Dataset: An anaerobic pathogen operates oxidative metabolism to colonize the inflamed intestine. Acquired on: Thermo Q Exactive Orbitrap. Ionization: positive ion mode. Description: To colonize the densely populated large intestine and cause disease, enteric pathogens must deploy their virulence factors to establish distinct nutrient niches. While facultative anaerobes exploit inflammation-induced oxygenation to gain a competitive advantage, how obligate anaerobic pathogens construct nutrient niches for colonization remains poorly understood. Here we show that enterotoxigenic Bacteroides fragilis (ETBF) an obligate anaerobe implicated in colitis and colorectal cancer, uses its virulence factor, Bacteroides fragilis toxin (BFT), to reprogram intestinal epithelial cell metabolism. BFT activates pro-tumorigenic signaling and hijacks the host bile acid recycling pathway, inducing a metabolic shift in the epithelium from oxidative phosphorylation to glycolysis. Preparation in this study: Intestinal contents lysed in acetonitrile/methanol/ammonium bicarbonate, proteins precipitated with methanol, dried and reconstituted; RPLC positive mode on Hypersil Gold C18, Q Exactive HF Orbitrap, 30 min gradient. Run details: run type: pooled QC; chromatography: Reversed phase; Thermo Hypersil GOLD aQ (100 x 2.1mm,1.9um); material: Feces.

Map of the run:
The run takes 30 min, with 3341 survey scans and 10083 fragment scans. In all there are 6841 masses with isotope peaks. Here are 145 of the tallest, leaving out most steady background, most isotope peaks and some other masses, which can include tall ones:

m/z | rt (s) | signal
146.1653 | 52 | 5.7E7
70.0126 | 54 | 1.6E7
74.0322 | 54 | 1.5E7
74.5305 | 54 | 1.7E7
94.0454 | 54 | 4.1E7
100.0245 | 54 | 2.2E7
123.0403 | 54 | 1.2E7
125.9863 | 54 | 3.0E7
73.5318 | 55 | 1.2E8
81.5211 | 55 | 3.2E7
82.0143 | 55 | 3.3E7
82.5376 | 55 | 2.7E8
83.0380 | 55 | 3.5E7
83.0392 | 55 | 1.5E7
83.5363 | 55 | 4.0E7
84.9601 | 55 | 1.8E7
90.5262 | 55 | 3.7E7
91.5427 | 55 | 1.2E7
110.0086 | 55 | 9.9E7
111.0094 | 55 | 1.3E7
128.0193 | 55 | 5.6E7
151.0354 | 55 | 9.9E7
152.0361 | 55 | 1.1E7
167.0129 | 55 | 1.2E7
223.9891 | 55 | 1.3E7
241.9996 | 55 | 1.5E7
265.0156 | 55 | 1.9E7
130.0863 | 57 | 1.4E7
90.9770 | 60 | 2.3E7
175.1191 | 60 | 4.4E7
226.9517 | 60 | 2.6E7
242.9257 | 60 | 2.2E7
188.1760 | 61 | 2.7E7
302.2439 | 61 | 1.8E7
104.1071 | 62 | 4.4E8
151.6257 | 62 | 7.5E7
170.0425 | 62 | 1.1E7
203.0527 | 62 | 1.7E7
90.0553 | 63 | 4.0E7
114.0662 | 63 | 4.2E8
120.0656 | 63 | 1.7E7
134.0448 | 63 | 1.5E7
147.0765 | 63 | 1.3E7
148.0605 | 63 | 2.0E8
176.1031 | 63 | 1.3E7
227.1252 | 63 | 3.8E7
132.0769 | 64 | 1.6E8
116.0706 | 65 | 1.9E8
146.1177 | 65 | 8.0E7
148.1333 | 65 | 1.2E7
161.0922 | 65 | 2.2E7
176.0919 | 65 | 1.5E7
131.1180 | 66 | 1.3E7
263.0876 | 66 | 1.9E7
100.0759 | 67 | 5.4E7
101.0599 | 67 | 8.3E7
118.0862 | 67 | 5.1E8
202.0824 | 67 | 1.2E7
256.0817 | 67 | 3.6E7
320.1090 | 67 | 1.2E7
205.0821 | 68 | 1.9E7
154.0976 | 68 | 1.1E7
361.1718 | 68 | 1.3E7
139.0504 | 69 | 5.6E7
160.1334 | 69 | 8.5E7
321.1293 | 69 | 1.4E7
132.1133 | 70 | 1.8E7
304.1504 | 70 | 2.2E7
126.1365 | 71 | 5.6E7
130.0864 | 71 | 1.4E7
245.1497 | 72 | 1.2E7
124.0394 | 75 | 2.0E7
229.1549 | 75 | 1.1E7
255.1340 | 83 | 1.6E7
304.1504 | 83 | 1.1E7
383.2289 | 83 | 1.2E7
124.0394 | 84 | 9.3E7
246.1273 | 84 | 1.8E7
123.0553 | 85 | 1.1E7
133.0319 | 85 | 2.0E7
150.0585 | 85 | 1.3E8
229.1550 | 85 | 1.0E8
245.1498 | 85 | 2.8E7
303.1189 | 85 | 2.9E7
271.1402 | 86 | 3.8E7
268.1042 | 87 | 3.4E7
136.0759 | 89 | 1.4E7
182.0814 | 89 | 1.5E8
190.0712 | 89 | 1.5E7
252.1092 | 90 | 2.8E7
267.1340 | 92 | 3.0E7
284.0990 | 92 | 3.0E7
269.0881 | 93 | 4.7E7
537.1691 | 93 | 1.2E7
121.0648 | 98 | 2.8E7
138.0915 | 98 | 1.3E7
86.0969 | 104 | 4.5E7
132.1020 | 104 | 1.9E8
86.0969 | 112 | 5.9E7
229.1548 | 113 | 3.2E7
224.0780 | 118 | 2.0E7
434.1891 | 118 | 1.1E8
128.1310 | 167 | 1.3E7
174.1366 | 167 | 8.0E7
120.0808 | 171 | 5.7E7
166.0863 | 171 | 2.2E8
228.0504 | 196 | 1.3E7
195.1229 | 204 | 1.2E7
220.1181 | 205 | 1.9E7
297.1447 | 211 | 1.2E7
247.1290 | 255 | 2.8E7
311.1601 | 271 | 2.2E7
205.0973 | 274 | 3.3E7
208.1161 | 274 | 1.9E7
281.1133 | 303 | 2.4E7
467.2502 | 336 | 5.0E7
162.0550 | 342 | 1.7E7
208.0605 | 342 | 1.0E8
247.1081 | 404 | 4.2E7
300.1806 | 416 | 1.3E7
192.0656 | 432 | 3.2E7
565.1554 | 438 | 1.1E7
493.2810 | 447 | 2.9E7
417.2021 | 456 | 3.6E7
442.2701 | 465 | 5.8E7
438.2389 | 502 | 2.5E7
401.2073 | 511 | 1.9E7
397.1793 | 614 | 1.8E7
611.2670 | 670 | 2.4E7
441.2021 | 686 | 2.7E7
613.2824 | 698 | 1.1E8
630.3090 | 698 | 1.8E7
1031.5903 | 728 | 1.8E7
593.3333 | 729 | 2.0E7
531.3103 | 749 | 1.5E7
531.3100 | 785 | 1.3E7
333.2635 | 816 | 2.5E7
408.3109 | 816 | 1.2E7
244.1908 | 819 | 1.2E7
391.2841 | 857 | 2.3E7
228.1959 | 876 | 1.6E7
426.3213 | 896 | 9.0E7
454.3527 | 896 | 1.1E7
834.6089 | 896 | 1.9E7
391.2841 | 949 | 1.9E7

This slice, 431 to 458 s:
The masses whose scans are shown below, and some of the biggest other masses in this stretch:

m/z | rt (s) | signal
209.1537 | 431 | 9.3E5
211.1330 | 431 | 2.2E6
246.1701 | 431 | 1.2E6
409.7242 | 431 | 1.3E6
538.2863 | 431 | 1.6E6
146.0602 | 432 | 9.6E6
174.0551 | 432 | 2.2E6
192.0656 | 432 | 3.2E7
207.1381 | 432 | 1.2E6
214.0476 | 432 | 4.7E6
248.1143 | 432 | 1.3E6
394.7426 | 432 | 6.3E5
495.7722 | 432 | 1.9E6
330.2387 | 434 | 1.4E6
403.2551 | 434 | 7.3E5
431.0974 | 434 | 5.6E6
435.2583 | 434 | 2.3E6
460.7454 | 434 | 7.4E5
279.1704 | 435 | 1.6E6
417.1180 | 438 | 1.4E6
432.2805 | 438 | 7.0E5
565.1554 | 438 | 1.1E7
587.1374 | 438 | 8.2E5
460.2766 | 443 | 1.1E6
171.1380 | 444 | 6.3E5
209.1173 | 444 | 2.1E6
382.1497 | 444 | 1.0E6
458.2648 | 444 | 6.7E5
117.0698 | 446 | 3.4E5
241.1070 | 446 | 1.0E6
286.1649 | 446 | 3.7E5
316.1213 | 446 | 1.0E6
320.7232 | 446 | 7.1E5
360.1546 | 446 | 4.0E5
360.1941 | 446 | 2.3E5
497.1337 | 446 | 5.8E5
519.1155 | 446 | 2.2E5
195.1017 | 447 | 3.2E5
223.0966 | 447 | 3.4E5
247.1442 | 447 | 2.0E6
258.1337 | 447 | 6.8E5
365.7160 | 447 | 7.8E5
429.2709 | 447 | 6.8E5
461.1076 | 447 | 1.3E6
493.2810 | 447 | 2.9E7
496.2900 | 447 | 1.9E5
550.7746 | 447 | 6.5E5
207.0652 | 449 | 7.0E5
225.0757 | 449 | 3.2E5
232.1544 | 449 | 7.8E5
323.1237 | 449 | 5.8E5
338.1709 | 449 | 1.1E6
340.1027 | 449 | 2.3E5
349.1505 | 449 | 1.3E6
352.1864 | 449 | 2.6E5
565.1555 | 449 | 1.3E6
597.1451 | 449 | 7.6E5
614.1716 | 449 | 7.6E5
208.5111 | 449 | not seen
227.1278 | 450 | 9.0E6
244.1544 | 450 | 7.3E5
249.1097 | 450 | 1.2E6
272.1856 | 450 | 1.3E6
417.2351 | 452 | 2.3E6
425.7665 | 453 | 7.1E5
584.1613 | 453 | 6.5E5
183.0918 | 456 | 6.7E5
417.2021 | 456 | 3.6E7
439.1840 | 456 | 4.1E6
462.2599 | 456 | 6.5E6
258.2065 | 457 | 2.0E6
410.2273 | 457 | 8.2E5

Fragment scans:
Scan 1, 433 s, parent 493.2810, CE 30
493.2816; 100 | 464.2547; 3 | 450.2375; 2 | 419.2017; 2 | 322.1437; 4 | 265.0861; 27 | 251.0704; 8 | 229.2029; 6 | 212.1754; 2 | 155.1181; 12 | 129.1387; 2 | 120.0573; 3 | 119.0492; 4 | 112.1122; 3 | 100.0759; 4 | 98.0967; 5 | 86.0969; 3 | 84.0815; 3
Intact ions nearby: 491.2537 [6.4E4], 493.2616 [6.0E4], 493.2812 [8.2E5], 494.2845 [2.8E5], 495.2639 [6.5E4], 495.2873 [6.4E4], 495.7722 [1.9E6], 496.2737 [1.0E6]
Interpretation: Tentatively O=C1C2c3cc(ccc3OC2c2ccc(O)cc2)C2CC(O)=NCCCN1CCCCNCCCN2 or a related isomer (C28H36N4O4, [M+H]+). Confidence 0.52. Class: 2-arylbenzofuran flavonoids.
Possible structures for C28H36N4O4 [M+H]+ (probability):
- O=C1C2c3cc(ccc3OC2c2ccc(O)cc2)C2CC(O)=NCCCN1CCCCNCCCN2 (0.35)
- O=C1CC2NCCCNCCCCN(CCCN1)C(=O)C=Cc1ccc(O)c(c1)Oc1ccc2cc1 (0.12)
- O=C1CC2NCCCNCCCCN(CCCN1)C(=O)C1c3c(cccc32)OC1c1ccc(O)cc1 (0.11)
- O=C1CC2NCCCCNCCCN(CCCN1)C(=O)C1c3cc2ccc3OC1c1ccc(O)cc1 (0.06)
- not listed (0.36)
Fragment ions:
- m/z 493.2816 precursor
- m/z 464.2547 C27H34N3O4+ loss of CH3N
- m/z 322.1437 C20H20NO3+ loss of C8H17N3O
- m/z 265.0861 C17H13O3+
- m/z 251.0704 C16H11O3+
- m/z 229.2029 C11H25N4O+
- m/z 212.1754 C11H22N3O+
- m/z 155.1181 C8H15N2O+
- m/z 129.1387 C7H17N2+
- m/z 120.0573 C8H8O+•
- m/z 119.0492 C8H7O+
- m/z 112.1122 C7H14N+
- m/z 100.0759 C5H10NO+
- m/z 98.0967 C6H12N+
- m/z 86.0969 C5H12N+
- m/z 84.0815 C5H10N+

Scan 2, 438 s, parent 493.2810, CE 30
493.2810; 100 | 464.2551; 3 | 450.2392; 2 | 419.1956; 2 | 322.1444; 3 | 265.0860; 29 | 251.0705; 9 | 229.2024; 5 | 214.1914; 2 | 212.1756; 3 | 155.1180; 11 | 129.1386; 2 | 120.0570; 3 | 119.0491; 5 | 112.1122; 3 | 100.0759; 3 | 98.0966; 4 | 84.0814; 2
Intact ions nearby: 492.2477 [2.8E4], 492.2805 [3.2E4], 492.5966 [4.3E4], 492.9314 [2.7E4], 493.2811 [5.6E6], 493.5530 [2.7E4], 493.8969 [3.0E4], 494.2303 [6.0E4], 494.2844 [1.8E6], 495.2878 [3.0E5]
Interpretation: Tentatively O=C1C2c3cc(ccc3OC2c2ccc(O)cc2)C2CC(O)=NCCCN1CCCCNCCCN2 or a related isomer (C28H36N4O4, [M+H]+). Confidence 0.52. Class: 2-arylbenzofuran flavonoids.
Possible structures for C28H36N4O4 [M+H]+ (probability):
- O=C1C2c3cc(ccc3OC2c2ccc(O)cc2)C2CC(O)=NCCCN1CCCCNCCCN2 (0.35)
- O=C1CC2NCCCNCCCCN(CCCN1)C(=O)C=Cc1ccc(O)c(c1)Oc1ccc2cc1 (0.12)
- O=C1CC2NCCCNCCCCN(CCCN1)C(=O)C1c3c(cccc32)OC1c1ccc(O)cc1 (0.11)
- O=C1CC2NCCCCNCCCN(CCCN1)C(=O)C1c3cc2ccc3OC1c1ccc(O)cc1 (0.06)
- not listed (0.36)
Fragment ions:
- m/z 493.2810 precursor
- m/z 464.2551 C27H34N3O4+ loss of CH3N
- m/z 450.2392 C26H32N3O4+ loss of C2H5N
- m/z 322.1444 C20H20NO3+ loss of C8H17N3O
- m/z 265.0860 C17H13O3+
- m/z 251.0705 C16H11O3+
- m/z 229.2024 C11H25N4O+
- m/z 214.1914 C11H24N3O+
- m/z 212.1756 C11H22N3O+
- m/z 155.1180 C8H15N2O+
- m/z 129.1386 C7H17N2+
- m/z 120.0570 C8H8O+•
- m/z 119.0491 C8H7O+
- m/z 112.1122 C7H14N+
- m/z 100.0759 C5H10NO+
- m/z 98.0966 C6H12N+
- m/z 84.0814 C5H10N+

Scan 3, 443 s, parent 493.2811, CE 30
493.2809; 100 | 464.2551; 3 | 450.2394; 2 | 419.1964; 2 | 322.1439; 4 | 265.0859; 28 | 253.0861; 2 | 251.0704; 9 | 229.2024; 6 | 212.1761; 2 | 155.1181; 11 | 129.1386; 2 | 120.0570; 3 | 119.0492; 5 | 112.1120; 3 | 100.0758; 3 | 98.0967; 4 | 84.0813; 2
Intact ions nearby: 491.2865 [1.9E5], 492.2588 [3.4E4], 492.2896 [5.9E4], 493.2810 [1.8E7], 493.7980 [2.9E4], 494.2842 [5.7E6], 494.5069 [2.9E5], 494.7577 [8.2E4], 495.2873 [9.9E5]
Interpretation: Tentatively O=C1C2c3cc(ccc3OC2c2ccc(O)cc2)C2CC(O)=NCCCN1CCCCNCCCN2 or a related isomer (C28H36N4O4, [M+H]+). Confidence 0.52. Class: 2-arylbenzofuran flavonoids.
Possible structures for C28H36N4O4 [M+H]+ (probability):
- O=C1C2c3cc(ccc3OC2c2ccc(O)cc2)C2CC(O)=NCCCN1CCCCNCCCN2 (0.35)
- O=C1CC2NCCCNCCCCN(CCCN1)C(=O)C=Cc1ccc(O)c(c1)Oc1ccc2cc1 (0.12)
- O=C1CC2NCCCNCCCCN(CCCN1)C(=O)C1c3c(cccc32)OC1c1ccc(O)cc1 (0.11)
- O=C1CC2NCCCCNCCCN(CCCN1)C(=O)C1c3cc2ccc3OC1c1ccc(O)cc1 (0.06)
- not listed (0.36)
Fragment ions:
- m/z 493.2809 precursor
- m/z 464.2551 C27H34N3O4+ loss of CH3N
- m/z 450.2394 C26H32N3O4+ loss of C2H5N
- m/z 419.1964 C25H27N2O4+ loss of C3H10N2
- m/z 322.1439 C20H20NO3+ loss of C8H17N3O
- m/z 265.0859 C17H13O3+
- m/z 253.0861 C16H13O3+
- m/z 251.0704 C16H11O3+
- m/z 229.2024 C11H25N4O+
- m/z 212.1761 C11H22N3O+
- m/z 155.1181 C8H15N2O+
- m/z 129.1386 C7H17N2+
- m/z 120.0570 C8H8O+•
- m/z 119.0492 C8H7O+
- m/z 112.1120 C7H14N+
- m/z 100.0758 C5H10NO+
- m/z 98.0967 C6H12N+
- m/z 84.0813 C5H10N+

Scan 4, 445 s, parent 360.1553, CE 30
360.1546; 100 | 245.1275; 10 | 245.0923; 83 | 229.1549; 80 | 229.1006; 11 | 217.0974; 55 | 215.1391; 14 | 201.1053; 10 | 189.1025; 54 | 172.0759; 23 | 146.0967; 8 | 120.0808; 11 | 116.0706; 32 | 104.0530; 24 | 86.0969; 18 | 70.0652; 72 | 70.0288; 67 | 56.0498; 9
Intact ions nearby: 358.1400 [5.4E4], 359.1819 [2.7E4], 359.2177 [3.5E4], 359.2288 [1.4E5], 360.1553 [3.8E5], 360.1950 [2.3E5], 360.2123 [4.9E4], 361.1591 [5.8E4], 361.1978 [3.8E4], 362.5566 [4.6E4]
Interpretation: Best ion formula, uncertain: C18H22N3O5+. The call may need more than this one scan. Confidence 0.54.
Fragment ions:
- m/z 360.1546 precursor
- m/z 245.0923 C13H13N2O3+ loss of C5H9NO2
- m/z 217.0974 C12H13N2O2+ loss of C6H9NO3
- m/z 189.1025 C11H13N2O+ loss of C7H9NO4
- m/z 172.0759 C11H10NO+ loss of C7H12N2O4
- m/z 146.0967 C10H12N+
- m/z 120.0808 C8H10N+
- m/z 116.0706 C5H10NO2+
- m/z 86.0969 C5H12N+
- m/z 70.0652 C4H8N+
- m/z 70.0288 C3H4NO+
- m/z 56.0498 C3H6N+

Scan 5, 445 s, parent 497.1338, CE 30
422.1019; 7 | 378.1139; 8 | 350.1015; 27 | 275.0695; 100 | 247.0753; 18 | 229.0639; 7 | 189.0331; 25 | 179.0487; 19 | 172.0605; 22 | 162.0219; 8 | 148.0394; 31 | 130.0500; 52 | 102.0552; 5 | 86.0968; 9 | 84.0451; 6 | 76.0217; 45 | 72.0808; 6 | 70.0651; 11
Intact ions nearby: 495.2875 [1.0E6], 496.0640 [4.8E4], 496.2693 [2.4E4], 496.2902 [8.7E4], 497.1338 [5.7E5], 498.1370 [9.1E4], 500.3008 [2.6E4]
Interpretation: Ion C20H25N4O9S+, likely [M+H]+ of C20H24N4O9S; structure open. Confidence 0.81.
Possible structures for C20H24N4O9S [M+H]+ (probability):
- CC(=O)NC(CCC(=O)NC(CSC(=O)c1ccccc1NC=O)C(=O)NCC(=O)O)C(=O)O (in silico) (0.17)
- not listed (0.83)
Fragment ions:
- m/z 422.1019 C18H20N3O7S+ loss of C2H5NO2
- m/z 350.1015 C12H20N3O7S+ loss of C8H5NO2
- m/z 275.0695 C10H15N2O5S+
- m/z 229.0639 C9H13N2O3S+
- m/z 172.0605 C7H10NO4+
- m/z 162.0219 C5H8NO3S+
- m/z 148.0394 C8H6NO2+
- m/z 130.0500 C5H8NO3+
- m/z 102.0552 C4H8NO2+
- m/z 86.0968 C5H12N+
- m/z 84.0451 C4H6NO+
- m/z 76.0217 C2H6NS+
- m/z 72.0808 C4H10N+
- m/z 70.0651 C4H8N+

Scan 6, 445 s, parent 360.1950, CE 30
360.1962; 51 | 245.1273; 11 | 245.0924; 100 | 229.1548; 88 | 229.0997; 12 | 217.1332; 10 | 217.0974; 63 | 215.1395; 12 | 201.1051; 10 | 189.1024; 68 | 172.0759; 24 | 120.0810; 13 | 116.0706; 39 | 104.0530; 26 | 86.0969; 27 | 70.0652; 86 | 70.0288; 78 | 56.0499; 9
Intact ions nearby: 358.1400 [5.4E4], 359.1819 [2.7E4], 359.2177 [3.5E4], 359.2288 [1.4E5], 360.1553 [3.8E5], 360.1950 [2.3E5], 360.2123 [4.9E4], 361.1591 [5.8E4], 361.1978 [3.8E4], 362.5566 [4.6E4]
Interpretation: Best ion formula, uncertain: C16H30N3O4S+. The call may need more than this one scan. Confidence 0.72. The spectrum may be mixed.
Possible structures for C16H29N3O4S [M+H]+ (probability):
- Met-Ile-Pro, CCC(C)C(NC(=O)C(N)CCSC)C(=O)N1CCCC1C(=O)O (0.14)
- not listed (0.86)
Fragment ions:
- m/z 360.1962 precursor
- m/z 229.1548 C11H21N2O3+ loss of C5H9NOS
- m/z 217.1332 C13H17N2O+
- m/z 215.1395 C10H19N2O3+ loss of C6H11NOS
- m/z 201.1051 C9H17N2OS+ loss of C7H13NO3
- m/z 189.1024 C11H13N2O+
- m/z 172.0759 C11H10NO+
- m/z 120.0810 C8H10N+
- m/z 116.0706 C5H10NO2+
- m/z 104.0530 C4H10NS+
- m/z 86.0969 C5H12N+
- m/z 70.0652 C4H8N+
- m/z 70.0288 C3H4NO+
- m/z 56.0499 C3H6N+

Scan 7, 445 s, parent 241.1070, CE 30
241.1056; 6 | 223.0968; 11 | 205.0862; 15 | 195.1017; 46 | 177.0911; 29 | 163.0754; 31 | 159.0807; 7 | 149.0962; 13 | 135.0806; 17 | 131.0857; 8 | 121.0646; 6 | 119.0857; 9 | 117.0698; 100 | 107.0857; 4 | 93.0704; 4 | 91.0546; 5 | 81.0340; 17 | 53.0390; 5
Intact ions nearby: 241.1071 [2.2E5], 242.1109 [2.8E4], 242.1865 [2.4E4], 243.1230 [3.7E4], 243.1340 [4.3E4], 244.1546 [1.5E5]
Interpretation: Ion formula C12H17O5+; adduct and structure open. Confidence 1.00.
Fragment ions:
- m/z 241.1056 precursor
- m/z 223.0968 C12H15O4+ loss of H2O
- m/z 205.0862 C12H13O3+ loss of 2 H2O
- m/z 195.1017 C11H15O3+ loss of CH2O2
- m/z 177.0911 C11H13O2+ loss of CH2O2 + H2O
- m/z 163.0754 C10H11O2+ loss of C2H6O3
- m/z 159.0807 C11H11O+
- m/z 149.0962 C10H13O+ loss of C2H4O4
- m/z 135.0806 C9H11O+ loss of C3H6O4
- m/z 131.0857 C10H11+ loss of C2H6O5
- m/z 121.0646 C8H9O+ loss of C4H8O4
- m/z 119.0857 C9H11+ loss of C3H6O5
- m/z 117.0698 C9H9+ loss of C3H8O5
- m/z 107.0857 C8H11+ loss of C4H6O5
- m/z 93.0704 C7H9+ loss of C5H8O5
- m/z 91.0546 C7H7+ loss of C5H10O5
- m/z 81.0340 C5H5O+ loss of C7H12O4
- m/z 53.0390 C4H5+ loss of C8H12O5

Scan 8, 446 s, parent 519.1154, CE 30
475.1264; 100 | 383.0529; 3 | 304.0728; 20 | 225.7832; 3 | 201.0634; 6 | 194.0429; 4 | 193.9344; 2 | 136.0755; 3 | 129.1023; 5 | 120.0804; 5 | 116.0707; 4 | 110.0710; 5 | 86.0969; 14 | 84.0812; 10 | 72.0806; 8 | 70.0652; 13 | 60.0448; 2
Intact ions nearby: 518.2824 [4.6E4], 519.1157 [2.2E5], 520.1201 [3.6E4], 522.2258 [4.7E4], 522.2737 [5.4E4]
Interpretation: Comes out with scan 5, and together they fit one molecule, C20H24N4O9S, as [M+H]+ there and [M+Na]+ here. The ion is then C20H24N4NaO9S+.
Fragment ions:
- m/z 475.1264 C19H24N4NaO7S+ loss of CO2
- m/z 201.0634 C9H10N2NaO2+
- m/z 194.0429 C7H9NNaO4+
- m/z 129.1023 C6H13N2O+
- m/z 120.0804 C8H10N+
- m/z 110.0710 C5H8N3+
- m/z 86.0969 C5H12N+
- m/z 84.0812 C5H10N+
- m/z 72.0806 C4H10N+
- m/z 70.0652 C4H8N+

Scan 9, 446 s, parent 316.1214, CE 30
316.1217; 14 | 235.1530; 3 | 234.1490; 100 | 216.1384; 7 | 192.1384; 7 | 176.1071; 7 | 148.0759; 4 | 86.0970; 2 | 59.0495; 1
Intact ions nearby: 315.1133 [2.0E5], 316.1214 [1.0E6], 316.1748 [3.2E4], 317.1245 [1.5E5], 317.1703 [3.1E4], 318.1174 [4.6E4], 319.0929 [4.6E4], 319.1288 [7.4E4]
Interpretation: Best ion formula, uncertain: C14H22NO5S+. Confidence 0.58.
Fragment ions:
- m/z 316.1217 precursor
- m/z 234.1490 C14H20NO2+ loss of H2O3S
- m/z 216.1384 C14H18NO+
- m/z 192.1384 C12H18NO+ loss of C2H4O4S
- m/z 176.1071 C11H14NO+ loss of C3H8O4S

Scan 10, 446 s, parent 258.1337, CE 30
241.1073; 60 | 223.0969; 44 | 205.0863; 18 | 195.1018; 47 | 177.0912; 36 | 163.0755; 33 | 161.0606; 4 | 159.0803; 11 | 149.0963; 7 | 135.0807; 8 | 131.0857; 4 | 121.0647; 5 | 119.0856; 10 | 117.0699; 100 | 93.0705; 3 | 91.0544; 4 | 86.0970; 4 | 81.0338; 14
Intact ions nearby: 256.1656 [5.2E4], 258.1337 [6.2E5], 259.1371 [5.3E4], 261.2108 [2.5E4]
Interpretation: Elutes with scan 7, and the two masses fit one molecule, C12H16O5, as [M+H]+ there and [M+NH4]+ here. That would make the ion C12H20NO5+.
Fragment ions:
- m/z 241.1073 C12H17O5+ loss of NH3
- m/z 223.0969 C12H15O4+ loss of H2O + NH3
- m/z 205.0863 C12H13O3+ loss of 2 H2O + NH3
- m/z 195.1018 C11H15O3+ loss of CH5NO2
- m/z 177.0912 C11H13O2+
- m/z 163.0755 C10H11O2+
- m/z 159.0803 C11H11O+
- m/z 149.0963 C10H13O+ loss of C2H7NO4
- m/z 135.0807 C9H11O+ loss of C3H9NO4
- m/z 131.0857 C10H11+
- m/z 121.0647 C8H9O+ loss of C4H11NO4
- m/z 119.0856 C9H11+ loss of C3H9NO5
- m/z 117.0699 C9H9+
- m/z 91.0544 C7H7+ loss of C5H13NO5
- m/z 81.0338 C5H5O+ loss of C7H15NO4

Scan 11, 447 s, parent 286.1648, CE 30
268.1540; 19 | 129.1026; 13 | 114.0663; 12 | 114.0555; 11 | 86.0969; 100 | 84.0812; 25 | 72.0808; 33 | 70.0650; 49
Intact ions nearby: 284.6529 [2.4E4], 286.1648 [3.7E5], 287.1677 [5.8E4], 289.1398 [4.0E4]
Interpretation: Best ion formula, uncertain: C14H24NO5+. Confidence 0.76. Class: Carboxylic acids and derivatives.
Fragment ions:
- m/z 268.1540 C14H22NO4+ loss of H2O
- m/z 114.0555 C5H8NO2+ loss of C9H16O3
- m/z 86.0969 C5H12N+
- m/z 84.0812 C5H10N+
- m/z 72.0808 C4H10N+
- m/z 70.0650 C4H8N+

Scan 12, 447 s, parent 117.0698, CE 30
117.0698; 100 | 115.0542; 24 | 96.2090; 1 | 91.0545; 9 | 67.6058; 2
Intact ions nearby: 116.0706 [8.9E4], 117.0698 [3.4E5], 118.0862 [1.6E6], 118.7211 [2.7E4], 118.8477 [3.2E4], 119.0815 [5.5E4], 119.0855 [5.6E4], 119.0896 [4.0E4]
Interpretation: Elutes with scan 7, which has this ion among its fragments, so it may be a piece formed before the scan. Without that clue: Ion formula C9H9+; adduct and structure open.

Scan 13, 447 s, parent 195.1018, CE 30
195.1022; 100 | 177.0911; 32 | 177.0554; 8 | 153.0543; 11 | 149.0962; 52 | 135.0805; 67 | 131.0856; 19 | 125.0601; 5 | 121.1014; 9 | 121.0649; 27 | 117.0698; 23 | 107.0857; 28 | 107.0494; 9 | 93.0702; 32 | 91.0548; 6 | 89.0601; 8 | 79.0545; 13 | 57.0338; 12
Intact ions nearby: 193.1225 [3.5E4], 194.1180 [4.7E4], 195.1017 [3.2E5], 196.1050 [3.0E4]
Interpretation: Appears at about the same time as scan 7, whose fragments include this mass, so it may be a piece broken off in the ion source. From this scan alone: Ion formula C11H15O3+; adduct and structure open. Confidence 1.00.
Fragment ions:
- m/z 195.1022 precursor
- m/z 177.0911 C11H13O2+ loss of H2O
- m/z 153.0543 C8H9O3+ loss of C3H6
- m/z 149.0962 C10H13O+ loss of CH2O2
- m/z 135.0805 C9H11O+ loss of C2H4O2
- m/z 131.0856 C10H11+ loss of CH2O2 + H2O
- m/z 125.0601 C7H9O2+ loss of C4H6O
- m/z 121.1014 C9H13+ loss of C2H2O3
- m/z 121.0649 C8H9O+ loss of C3H6O2
- m/z 117.0698 C9H9+ loss of C2H6O3
- m/z 107.0857 C8H11+ loss of C3H4O3
- m/z 107.0494 C7H7O+ loss of C4H8O2
- m/z 93.0702 C7H9+ loss of C4H6O3
- m/z 91.0548 C7H7+ loss of C4H8O3
- m/z 79.0545 C6H7+ loss of C5H8O3
- m/z 57.0338 C3H5O+ loss of C8H10O2

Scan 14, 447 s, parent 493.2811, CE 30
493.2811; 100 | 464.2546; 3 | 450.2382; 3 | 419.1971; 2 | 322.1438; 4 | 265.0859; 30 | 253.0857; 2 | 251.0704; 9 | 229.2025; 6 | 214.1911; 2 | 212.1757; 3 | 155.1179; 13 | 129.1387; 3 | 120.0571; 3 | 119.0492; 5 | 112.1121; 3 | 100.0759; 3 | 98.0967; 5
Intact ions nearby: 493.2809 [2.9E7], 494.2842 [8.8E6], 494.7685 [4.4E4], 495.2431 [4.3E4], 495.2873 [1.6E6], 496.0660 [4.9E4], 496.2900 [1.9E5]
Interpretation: Tentatively O=C1C2c3cc(ccc3OC2c2ccc(O)cc2)C2CC(O)=NCCCN1CCCCNCCCN2 or a related isomer (C28H36N4O4, [M+H]+). Confidence 0.52. Class: 2-arylbenzofuran flavonoids.
Possible structures for C28H36N4O4 [M+H]+ (probability):
- O=C1C2c3cc(ccc3OC2c2ccc(O)cc2)C2CC(O)=NCCCN1CCCCNCCCN2 (0.35)
- O=C1CC2NCCCNCCCCN(CCCN1)C(=O)C=Cc1ccc(O)c(c1)Oc1ccc2cc1 (0.12)
- O=C1CC2NCCCNCCCCN(CCCN1)C(=O)C1c3c(cccc32)OC1c1ccc(O)cc1 (0.11)
- O=C1CC2NCCCCNCCCN(CCCN1)C(=O)C1c3cc2ccc3OC1c1ccc(O)cc1 (0.06)
- not listed (0.36)
Fragment ions:
- m/z 493.2811 precursor
- m/z 464.2546 C27H34N3O4+ loss of CH3N
- m/z 450.2382 C26H32N3O4+ loss of C2H5N
- m/z 419.1971 C25H27N2O4+ loss of C3H10N2
- m/z 322.1438 C20H20NO3+ loss of C8H17N3O
- m/z 265.0859 C17H13O3+
- m/z 253.0857 C16H13O3+
- m/z 251.0704 C16H11O3+
- m/z 229.2025 C11H25N4O+
- m/z 214.1911 C11H24N3O+
- m/z 212.1757 C11H22N3O+
- m/z 155.1179 C8H15N2O+
- m/z 129.1387 C7H17N2+
- m/z 120.0571 C8H8O+•
- m/z 119.0492 C8H7O+
- m/z 112.1121 C7H14N+
- m/z 100.0759 C5H10NO+
- m/z 98.0967 C6H12N+

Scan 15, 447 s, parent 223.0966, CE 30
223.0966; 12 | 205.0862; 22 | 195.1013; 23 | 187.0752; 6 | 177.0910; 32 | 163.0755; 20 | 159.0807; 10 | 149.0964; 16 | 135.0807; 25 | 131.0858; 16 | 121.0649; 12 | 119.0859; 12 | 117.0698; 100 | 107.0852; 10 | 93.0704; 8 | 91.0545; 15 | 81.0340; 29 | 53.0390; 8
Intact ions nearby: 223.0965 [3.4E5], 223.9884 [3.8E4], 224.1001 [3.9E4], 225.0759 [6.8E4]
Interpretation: Comes out with scan 7, and the two masses fit one molecule, C12H16O5, as [M+H]+ there and [M+H-H2O]+ here. The ion is then C12H15O4+.
Fragment ions:
- m/z 223.0966 precursor
- m/z 205.0862 C12H13O3+ loss of H2O
- m/z 195.1013 C11H15O3+ loss of CO
- m/z 187.0752 C12H11O2+ loss of 2 H2O
- m/z 177.0910 C11H13O2+ loss of CH2O2
- m/z 163.0755 C10H11O2+ loss of C2H4O2
- m/z 159.0807 C11H11O+ loss of CH2O2 + H2O
- m/z 149.0964 C10H13O+ loss of C2H2O3
- m/z 135.0807 C9H11O+ loss of C3H4O3
- m/z 131.0858 C10H11+ loss of C2H4O4
- m/z 121.0649 C8H9O+ loss of C4H6O3
- m/z 119.0859 C9H11+ loss of C3H4O4
- m/z 117.0698 C9H9+ loss of C3H6O4
- m/z 107.0852 C8H11+ loss of C4H4O4
- m/z 93.0704 C7H9+ loss of C5H6O4
- m/z 91.0545 C7H7+ loss of C5H8O4
- m/z 81.0340 C5H5O+ loss of C7H10O3
- m/z 53.0390 C4H5+ loss of C8H10O4

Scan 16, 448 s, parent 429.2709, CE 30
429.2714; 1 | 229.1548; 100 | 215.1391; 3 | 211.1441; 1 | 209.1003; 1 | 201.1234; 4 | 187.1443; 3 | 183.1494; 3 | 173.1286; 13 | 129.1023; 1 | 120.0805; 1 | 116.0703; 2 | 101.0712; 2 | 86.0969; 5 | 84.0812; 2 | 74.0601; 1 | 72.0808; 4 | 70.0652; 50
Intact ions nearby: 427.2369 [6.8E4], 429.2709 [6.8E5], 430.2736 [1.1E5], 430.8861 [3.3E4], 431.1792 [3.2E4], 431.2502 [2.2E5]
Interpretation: Ion C20H37N4O6+, likely [M+H]+ of C20H36N4O6; structure open. Confidence 0.99.
Possible structures for C20H36N4O6 [M+H]+ (probability):
- CCC(C)C(NC(=O)C1CCCN1C(=O)C(NC(=O)C(N)C(C)O)C(C)C)C(=O)O (in silico) (0.09)
- CC(C)CC(NC(=O)C1CCCN1C(=O)C(NC(=O)C(N)C(C)O)C(C)C)C(=O)O (in silico) (0.03)
- not listed (0.88)
Fragment ions:
- m/z 429.2714 precursor
- m/z 229.1548 C11H21N2O3+
- m/z 201.1234 C9H17N2O3+
- m/z 173.1286 C8H17N2O2+
- m/z 86.0969 C5H12N+
- m/z 72.0808 C4H10N+
- m/z 70.0652 C4H8N+

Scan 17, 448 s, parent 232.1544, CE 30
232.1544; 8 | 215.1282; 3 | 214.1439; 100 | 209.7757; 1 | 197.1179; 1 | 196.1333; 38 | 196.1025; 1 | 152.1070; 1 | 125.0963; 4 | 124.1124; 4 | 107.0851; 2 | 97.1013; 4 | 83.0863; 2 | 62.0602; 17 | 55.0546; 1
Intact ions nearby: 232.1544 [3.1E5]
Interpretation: Ion formula C11H22NO4+; adduct and structure open. Confidence 1.00.
Fragment ions:
- m/z 232.1544 precursor
- m/z 214.1439 C11H20NO3+ loss of H2O
- m/z 196.1333 C11H18NO2+ loss of 2 H2O
- m/z 125.0963 C8H13O+ loss of C3H9NO3
- m/z 62.0602 C2H8NO+ loss of C9H14O3

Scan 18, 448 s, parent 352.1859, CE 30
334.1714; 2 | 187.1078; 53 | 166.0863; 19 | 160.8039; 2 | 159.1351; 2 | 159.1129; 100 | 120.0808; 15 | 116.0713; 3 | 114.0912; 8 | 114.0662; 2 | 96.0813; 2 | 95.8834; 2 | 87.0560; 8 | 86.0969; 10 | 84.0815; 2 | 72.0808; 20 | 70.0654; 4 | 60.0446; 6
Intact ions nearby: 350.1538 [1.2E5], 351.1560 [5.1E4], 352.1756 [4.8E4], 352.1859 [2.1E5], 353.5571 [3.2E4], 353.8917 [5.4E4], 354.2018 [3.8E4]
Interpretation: [M+H]+ of C17H25N3O5; probably Ser-Val-Phe, CC(C)C(NC(=O)C(N)CO)C(=O)NC(Cc1ccccc1)C(=O)O or a near isomer. Confidence 0.72. Class: Polypeptides.
Fragment ions:
- m/z 187.1078 C8H15N2O3+ loss of C9H11NO2
- m/z 166.0863 C9H12NO2+ loss of C8H14N2O3
- m/z 159.1129 C7H15N2O2+ loss of C10H11NO3
- m/z 120.0808 C8H10N+
- m/z 114.0912 C6H12NO+
- m/z 87.0560 C3H7N2O+
- m/z 86.0969 C5H12N+
- m/z 72.0808 C4H10N+
- m/z 70.0654 C4H8N+
- m/z 60.0446 C2H6NO+

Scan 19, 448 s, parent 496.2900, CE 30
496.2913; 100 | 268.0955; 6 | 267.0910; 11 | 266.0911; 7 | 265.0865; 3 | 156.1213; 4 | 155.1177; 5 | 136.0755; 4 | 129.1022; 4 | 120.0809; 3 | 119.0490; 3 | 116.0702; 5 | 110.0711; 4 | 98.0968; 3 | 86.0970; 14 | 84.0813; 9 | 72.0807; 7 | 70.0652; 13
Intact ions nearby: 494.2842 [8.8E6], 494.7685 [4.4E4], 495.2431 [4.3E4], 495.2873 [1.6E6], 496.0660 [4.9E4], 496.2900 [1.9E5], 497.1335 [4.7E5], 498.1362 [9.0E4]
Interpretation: Low-mass fragments fit 155.1177 C8H15N2O+, 136.0755 C8H10NO+, 129.1022 C6H13N2O+, 120.0809 C8H10N+, 116.0702 C5H10NO2+, 110.0711 C5H8N3+, 98.0968 C6H12N+, 86.0970 C5H12N+, 84.0813 C5H10N+, 72.0807 C4H10N+, 70.0652 C4H8N+. Possible markers: 136.0755 (tyrosine immonium), 120.0809 (phenylalanine immonium), 110.0711 (histidine immonium). Formula: undetermined. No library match.

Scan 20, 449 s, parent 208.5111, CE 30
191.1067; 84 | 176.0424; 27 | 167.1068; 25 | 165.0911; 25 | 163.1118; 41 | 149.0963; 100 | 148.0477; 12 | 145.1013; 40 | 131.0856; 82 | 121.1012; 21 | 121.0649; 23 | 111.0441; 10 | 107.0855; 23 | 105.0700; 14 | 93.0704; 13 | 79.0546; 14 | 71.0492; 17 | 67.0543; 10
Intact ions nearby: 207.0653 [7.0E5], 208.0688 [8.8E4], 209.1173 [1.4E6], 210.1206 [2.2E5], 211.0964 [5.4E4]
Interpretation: Formula: undetermined. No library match.

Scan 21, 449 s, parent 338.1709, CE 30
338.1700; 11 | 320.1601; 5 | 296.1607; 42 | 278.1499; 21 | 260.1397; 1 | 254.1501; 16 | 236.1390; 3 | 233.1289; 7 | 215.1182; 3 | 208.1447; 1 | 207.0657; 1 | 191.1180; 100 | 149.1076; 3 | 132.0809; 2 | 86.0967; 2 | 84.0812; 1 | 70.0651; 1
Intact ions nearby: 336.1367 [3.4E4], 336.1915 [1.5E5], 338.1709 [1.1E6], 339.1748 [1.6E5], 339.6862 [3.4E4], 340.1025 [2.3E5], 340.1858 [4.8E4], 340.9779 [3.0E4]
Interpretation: Ion formula C16H24N3O5+; adduct and structure open. Confidence 0.94. Class: Carboxylic acids and derivatives.
Fragment ions:
- m/z 338.1700 precursor
- m/z 320.1601 C16H22N3O4+ loss of H2O
- m/z 296.1607 C14H22N3O4+ loss of C2H2O
- m/z 278.1499 C14H20N3O3+ loss of C2H4O2
- m/z 254.1501 C12H20N3O3+ loss of C4H4O2
- m/z 233.1289 C13H17N2O2+ loss of C3H7NO3
- m/z 191.1180 C11H15N2O+ loss of C5H9NO4

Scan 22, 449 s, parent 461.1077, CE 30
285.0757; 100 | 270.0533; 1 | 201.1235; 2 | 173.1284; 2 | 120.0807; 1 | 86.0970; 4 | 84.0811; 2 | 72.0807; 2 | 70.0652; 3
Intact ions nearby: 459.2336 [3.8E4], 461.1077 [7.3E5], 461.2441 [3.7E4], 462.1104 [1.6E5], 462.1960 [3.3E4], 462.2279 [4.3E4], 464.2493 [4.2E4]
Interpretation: Ion formula C22H21O11+; adduct and structure open. Confidence 1.00.
Fragment ions:
- m/z 285.0757 C16H13O5+ loss of C6H8O6

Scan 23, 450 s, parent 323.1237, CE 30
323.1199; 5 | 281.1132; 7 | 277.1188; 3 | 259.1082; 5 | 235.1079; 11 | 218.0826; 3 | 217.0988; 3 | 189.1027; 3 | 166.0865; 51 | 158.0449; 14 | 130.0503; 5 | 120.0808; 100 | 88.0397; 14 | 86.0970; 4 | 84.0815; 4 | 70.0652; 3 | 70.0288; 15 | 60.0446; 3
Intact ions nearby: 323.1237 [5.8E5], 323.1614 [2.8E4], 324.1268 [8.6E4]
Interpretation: Ion C15H19N2O6+, likely [M+H]+ of C15H18N2O6; structure open. Confidence 0.98. Class: Carboxylic acids and derivatives.
Possible structures for C15H18N2O6 [M+H]+ (probability):
- CC(=O)NC(CC(=O)O)C(=O)NC(Cc1ccccc1)C(=O)O (in silico) (0.21)
- not listed (0.79)
Fragment ions:
- m/z 281.1132 C13H17N2O5+ loss of C2H2O
- m/z 259.1082 C14H15N2O3+ loss of CH2O2 + H2O
- m/z 235.1079 C12H15N2O3+ loss of C3H4O3
- m/z 166.0865 C9H12NO2+ loss of C6H7NO4
- m/z 158.0449 C6H8NO4+ loss of C9H11NO2
- m/z 130.0503 C5H8NO3+ loss of C10H11NO3
- m/z 120.0808 C8H10N+
- m/z 88.0397 C3H6NO2+
- m/z 86.0970 C5H12N+
- m/z 70.0288 C3H4NO+

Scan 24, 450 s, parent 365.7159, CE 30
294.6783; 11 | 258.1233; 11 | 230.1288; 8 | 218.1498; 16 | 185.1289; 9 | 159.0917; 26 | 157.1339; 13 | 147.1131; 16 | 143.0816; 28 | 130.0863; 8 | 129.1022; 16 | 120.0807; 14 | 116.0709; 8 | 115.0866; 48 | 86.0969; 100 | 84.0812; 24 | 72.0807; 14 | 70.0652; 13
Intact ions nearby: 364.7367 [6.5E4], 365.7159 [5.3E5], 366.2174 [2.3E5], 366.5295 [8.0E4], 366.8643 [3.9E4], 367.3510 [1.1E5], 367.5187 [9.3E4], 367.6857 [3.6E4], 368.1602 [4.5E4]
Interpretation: Low-mass fragments fit 159.0917 C10H11N2+, 157.1339 C8H17N2O+, 147.1131 C6H15N2O2+, 143.0816 C6H11N2O2+, 130.0863 C6H12NO2+, 129.1022 C6H13N2O+, 120.0807 C8H10N+, 116.0709 C5H10NO2+, 115.0866 C5H11N2O+, 86.0969 C5H12N+, 84.0812 C5H10N+, 72.0807 C4H10N+, 70.0652 C4H8N+. Possible markers: 159.0917 (tryptophan immonium), 86.0969 (leucine or isoleucine immonium), 84.0812 (lysine or pipecolate immonium). Formula: undetermined. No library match.

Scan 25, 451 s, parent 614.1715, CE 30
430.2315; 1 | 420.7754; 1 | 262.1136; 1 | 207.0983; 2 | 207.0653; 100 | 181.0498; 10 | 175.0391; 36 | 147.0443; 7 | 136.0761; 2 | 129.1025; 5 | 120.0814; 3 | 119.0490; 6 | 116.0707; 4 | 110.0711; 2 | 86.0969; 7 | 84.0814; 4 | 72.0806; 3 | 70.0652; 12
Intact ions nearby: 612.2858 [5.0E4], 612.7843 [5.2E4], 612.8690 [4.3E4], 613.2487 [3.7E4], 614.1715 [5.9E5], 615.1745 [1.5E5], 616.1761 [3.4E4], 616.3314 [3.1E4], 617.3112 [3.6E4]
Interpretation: Ion formula C26H32NO16+; adduct and structure open. Confidence 0.94.
Fragment ions:
- m/z 207.0653 C11H11O4+
- m/z 181.0498 C9H9O4+
- m/z 175.0391 C10H7O3+
- m/z 147.0443 C9H7O2+
- m/z 119.0490 C8H7O+

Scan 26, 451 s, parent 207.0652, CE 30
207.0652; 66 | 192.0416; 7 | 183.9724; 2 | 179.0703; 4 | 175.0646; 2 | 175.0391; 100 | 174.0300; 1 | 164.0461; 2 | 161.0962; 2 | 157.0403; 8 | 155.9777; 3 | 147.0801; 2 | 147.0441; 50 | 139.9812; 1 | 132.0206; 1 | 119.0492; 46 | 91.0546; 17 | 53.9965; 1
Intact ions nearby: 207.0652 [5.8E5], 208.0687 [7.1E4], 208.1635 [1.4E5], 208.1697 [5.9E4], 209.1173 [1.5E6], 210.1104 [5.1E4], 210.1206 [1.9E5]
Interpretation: Comes out with scan 25, whose fragments include this mass, so it may be a piece formed before the scan. From this scan alone: Ion formula C11H11O4+; adduct and structure open. Confidence 1.00.
Fragment ions:
- m/z 207.0652 precursor
- m/z 175.0391 C10H7O3+ loss of CH4O
- m/z 147.0441 C9H7O2+ loss of C2H4O2
- m/z 119.0492 C8H7O+ loss of C3H4O3
- m/z 91.0546 C7H7+ loss of C4H4O4

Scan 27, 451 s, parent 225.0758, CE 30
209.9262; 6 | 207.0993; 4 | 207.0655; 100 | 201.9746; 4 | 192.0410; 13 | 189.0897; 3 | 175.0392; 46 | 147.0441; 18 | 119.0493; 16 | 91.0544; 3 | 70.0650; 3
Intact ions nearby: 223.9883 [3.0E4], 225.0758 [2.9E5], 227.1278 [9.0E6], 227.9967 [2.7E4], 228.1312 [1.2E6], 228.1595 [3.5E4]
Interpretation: C11H12O5, seen as [M+H]+. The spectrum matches Sinapic acid, COc1cc(C=CC(=O)O)cc(OC)c1O (MSI level 2). Regioisomers cannot be ruled out by MS2. (Cinnamic acids and derivatives).
Fragment ions:
- m/z 207.0655 C11H11O4+ loss of H2O
- m/z 192.0410 C10H8O4+•
- m/z 175.0392 C10H7O3+
- m/z 147.0441 C9H7O2+ coumaroyl acylium
- m/z 119.0493 C8H7O+ loss of C3H6O4
- m/z 91.0544 C7H7+ benzyl/tropylium

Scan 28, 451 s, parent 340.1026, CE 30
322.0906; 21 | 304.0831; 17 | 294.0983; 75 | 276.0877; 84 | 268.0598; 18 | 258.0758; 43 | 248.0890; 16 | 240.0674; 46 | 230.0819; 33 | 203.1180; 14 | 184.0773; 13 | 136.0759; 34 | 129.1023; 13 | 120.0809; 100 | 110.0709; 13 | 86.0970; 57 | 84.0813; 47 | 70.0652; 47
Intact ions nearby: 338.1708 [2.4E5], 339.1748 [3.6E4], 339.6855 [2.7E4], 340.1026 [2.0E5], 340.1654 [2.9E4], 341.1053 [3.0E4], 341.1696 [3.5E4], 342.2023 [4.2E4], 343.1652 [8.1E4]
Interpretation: Ion C15H18NO8+, likely [M+H]+ of C15H17NO8; structure open. Confidence 0.95. Class: Carboxylic acids and derivatives.
Possible structures for C15H17NO8 [M+H]+ (probability):
- O=C(O)CC(O)(CC(=O)O)C(=O)NC(Cc1ccccc1)C(=O)O (0.18)
- O=C(O)CC(O)(CC(=O)NC(Cc1ccccc1)C(=O)O)C(=O)O (0.15)
- not listed (0.67)
Fragment ions:
- m/z 294.0983 C14H16NO6+ loss of CH2O2
- m/z 276.0877 C14H14NO5+ loss of CH2O2 + H2O
- m/z 268.0598 C15H10NO4+
- m/z 258.0758 C14H12NO4+
- m/z 230.0819 C13H12NO3+ loss of C2H6O5
- m/z 136.0759 C8H10NO+
- m/z 120.0809 C8H10N+
- m/z 86.0970 C5H12N+
- m/z 84.0813 C5H10N+
- m/z 70.0652 C4H8N+

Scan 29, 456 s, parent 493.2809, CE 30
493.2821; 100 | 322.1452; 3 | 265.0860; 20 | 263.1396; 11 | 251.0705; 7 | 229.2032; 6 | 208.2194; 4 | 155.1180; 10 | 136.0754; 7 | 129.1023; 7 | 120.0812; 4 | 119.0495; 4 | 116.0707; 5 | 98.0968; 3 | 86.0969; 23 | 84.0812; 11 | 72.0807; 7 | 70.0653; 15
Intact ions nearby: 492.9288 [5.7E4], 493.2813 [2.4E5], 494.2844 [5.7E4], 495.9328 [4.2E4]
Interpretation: Best ion formula, uncertain: C28H37N4O4+. Confidence 0.50.
Possible structures for C28H36N4O4 [M+H]+ (probability):
- O=C1C2c3cc(ccc3OC2c2ccc(O)cc2)C2CC(O)=NCCCN1CCCCNCCCN2 (0.21)
- not listed (0.79)
Fragment ions:
- m/z 493.2821 precursor
- m/z 322.1452 C20H20NO3+ loss of C8H17N3O
- m/z 265.0860 C17H13O3+
- m/z 263.1396 C14H19N2O3+
- m/z 251.0705 C16H11O3+
- m/z 229.2032 C11H25N4O+
- m/z 155.1180 C8H15N2O+
- m/z 136.0754 C8H10NO+
- m/z 129.1023 C6H13N2O+
- m/z 120.0812 C8H10N+
- m/z 119.0495 C8H7O+
- m/z 116.0707 C5H10NO2+
- m/z 98.0968 C6H12N+
- m/z 86.0969 C5H12N+
- m/z 84.0812 C5H10N+
- m/z 72.0807 C4H10N+
- m/z 70.0653 C4H8N+

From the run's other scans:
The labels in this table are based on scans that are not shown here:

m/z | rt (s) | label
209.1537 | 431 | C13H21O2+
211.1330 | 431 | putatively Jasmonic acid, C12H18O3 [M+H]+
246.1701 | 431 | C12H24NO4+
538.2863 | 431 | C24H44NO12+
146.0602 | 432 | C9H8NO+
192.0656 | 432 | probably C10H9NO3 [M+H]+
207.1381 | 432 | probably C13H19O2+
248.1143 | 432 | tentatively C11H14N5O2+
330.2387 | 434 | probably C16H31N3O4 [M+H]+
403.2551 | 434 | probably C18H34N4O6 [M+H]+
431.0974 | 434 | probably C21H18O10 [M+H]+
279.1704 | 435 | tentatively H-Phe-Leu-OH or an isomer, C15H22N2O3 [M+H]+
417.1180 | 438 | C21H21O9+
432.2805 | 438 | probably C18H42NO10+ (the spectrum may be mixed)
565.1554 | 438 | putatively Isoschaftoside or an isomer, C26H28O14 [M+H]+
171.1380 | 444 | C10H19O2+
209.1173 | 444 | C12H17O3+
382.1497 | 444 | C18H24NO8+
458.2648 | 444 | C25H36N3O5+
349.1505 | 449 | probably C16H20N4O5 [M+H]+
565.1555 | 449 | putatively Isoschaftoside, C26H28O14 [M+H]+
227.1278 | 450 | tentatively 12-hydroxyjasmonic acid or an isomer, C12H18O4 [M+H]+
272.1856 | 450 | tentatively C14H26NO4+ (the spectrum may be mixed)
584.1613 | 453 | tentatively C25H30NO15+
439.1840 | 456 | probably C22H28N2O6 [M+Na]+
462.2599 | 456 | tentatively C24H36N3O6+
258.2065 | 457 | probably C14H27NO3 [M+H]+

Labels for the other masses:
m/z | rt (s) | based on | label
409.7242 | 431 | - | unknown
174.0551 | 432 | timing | probably [M+H-H2O]+ of the molecule that gives 192.0656 (C10H9NO3)
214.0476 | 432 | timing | probably [M+Na]+ of the molecule that gives 192.0656 (C10H9NO3)
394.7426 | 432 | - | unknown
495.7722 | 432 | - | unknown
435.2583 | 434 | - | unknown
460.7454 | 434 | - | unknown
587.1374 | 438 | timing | probably [M+Na]+ of the molecule that gives 565.1554 (putatively Isoschaftoside or an isomer)
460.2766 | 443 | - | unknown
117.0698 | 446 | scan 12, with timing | C9H9+, probably an in-source fragment of the molecule that gives 241.1070 (C12H16O5)
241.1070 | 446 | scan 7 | C12H17O5+, which with 258.1337, 223.0966, 117.0698 and 195.1017 fits [M+H]+ of C12H16O5
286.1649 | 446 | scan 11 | tentatively C14H24NO5+
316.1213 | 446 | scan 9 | tentatively C14H22NO5S+
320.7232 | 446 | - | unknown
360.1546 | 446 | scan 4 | tentatively C18H22N3O5+
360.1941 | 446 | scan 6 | tentatively C16H30N3O4S+ (the spectrum may be mixed)
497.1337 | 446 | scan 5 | probably C20H24N4O9S [M+H]+
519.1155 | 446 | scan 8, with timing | probably [M+Na]+ of the molecule that gives 497.1337 (C20H24N4O9S)
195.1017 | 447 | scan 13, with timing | C11H15O3+, probably an in-source fragment of the molecule that gives 241.1070 (C12H16O5)
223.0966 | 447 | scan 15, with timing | probably [M+H-H2O]+ of the molecule that gives 241.1070 (C12H16O5)
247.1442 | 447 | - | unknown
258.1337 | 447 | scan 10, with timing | probably [M+NH4]+ of the molecule that gives 241.1070 (C12H16O5)
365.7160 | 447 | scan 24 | unknown
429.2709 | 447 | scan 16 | probably C20H36N4O6 [M+H]+
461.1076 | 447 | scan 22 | C22H21O11+
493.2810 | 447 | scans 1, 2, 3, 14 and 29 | tentatively O=C1C2c3cc(ccc3OC2c2ccc(O)cc2)C2CC(O)=NCCCN1CCCCNCCCN2 or an isomer, C28H36N4O4 [M+H]+
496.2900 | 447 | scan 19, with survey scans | probably an isotope peak of 493.2810
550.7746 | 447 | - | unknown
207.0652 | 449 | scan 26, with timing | probably [M+H-H2O]+ of the molecule that gives 225.0757 (putatively Sinapic acid)
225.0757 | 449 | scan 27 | putatively Sinapic acid, C11H12O5 [M+H]+
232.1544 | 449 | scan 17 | C11H22NO4+
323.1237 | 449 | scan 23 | probably C15H18N2O6 [M+H]+
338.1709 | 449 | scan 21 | C16H24N3O5+
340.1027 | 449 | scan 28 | probably C15H17NO8 [M+H]+
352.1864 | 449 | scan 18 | likely Ser-Val-Phe or an isomer, C17H25N3O5 [M+H]+
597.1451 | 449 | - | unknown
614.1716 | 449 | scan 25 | C26H32NO16+
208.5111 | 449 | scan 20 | unknown
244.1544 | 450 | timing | probably [M+NH4]+ of the molecule that gives 227.1278 (tentatively 12-hydroxyjasmonic acid or an isomer)
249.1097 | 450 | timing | probably [M+Na]+ of the molecule that gives 227.1278 (tentatively 12-hydroxyjasmonic acid or an isomer)
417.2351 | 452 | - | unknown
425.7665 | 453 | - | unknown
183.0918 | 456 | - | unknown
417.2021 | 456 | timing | probably [M+H]+ of the molecule that gives 439.1840 (C22H28N2O6)
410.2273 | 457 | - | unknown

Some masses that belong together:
- At 432 s, 3 masses probably come from one molecule, C10H9NO3: 192.0656 [M+H]+, 214.0476 [M+Na]+ and 174.0551 [M+H-H2O]+.
- At 438 s, 2 masses probably come from one molecule, putatively Isoschaftoside or an isomer (C26H28O14): 565.1554 [M+H]+ and 587.1374 [M+Na]+.
- At 446 s, 2 masses probably come from one molecule, C20H24N4O9S: 497.1337 [M+H]+ and 519.1155 [M+Na]+.
- At 446 s, 5 masses probably come from one molecule, C12H16O5: 241.1070 [M+H]+, 258.1337 [M+NH4]+, 223.0966 [M+H-H2O]+, 117.0698 fragment and 195.1017 fragment.
- At 449 s, 2 masses probably come from one molecule, putatively Sinapic acid (C11H12O5): 225.0757 [M+H]+ and 207.0652 [M+H-H2O]+.
- At 450 s, 3 masses probably come from one molecule, tentatively 12-hydroxyjasmonic acid or an isomer (C12H18O4): 227.1278 [M+H]+, 249.1097 [M+Na]+ and 244.1544 [M+NH4]+.
- At 456 s, 2 masses probably come from one molecule, C22H28N2O6: 439.1840 [M+Na]+ and 417.2021 [M+H]+.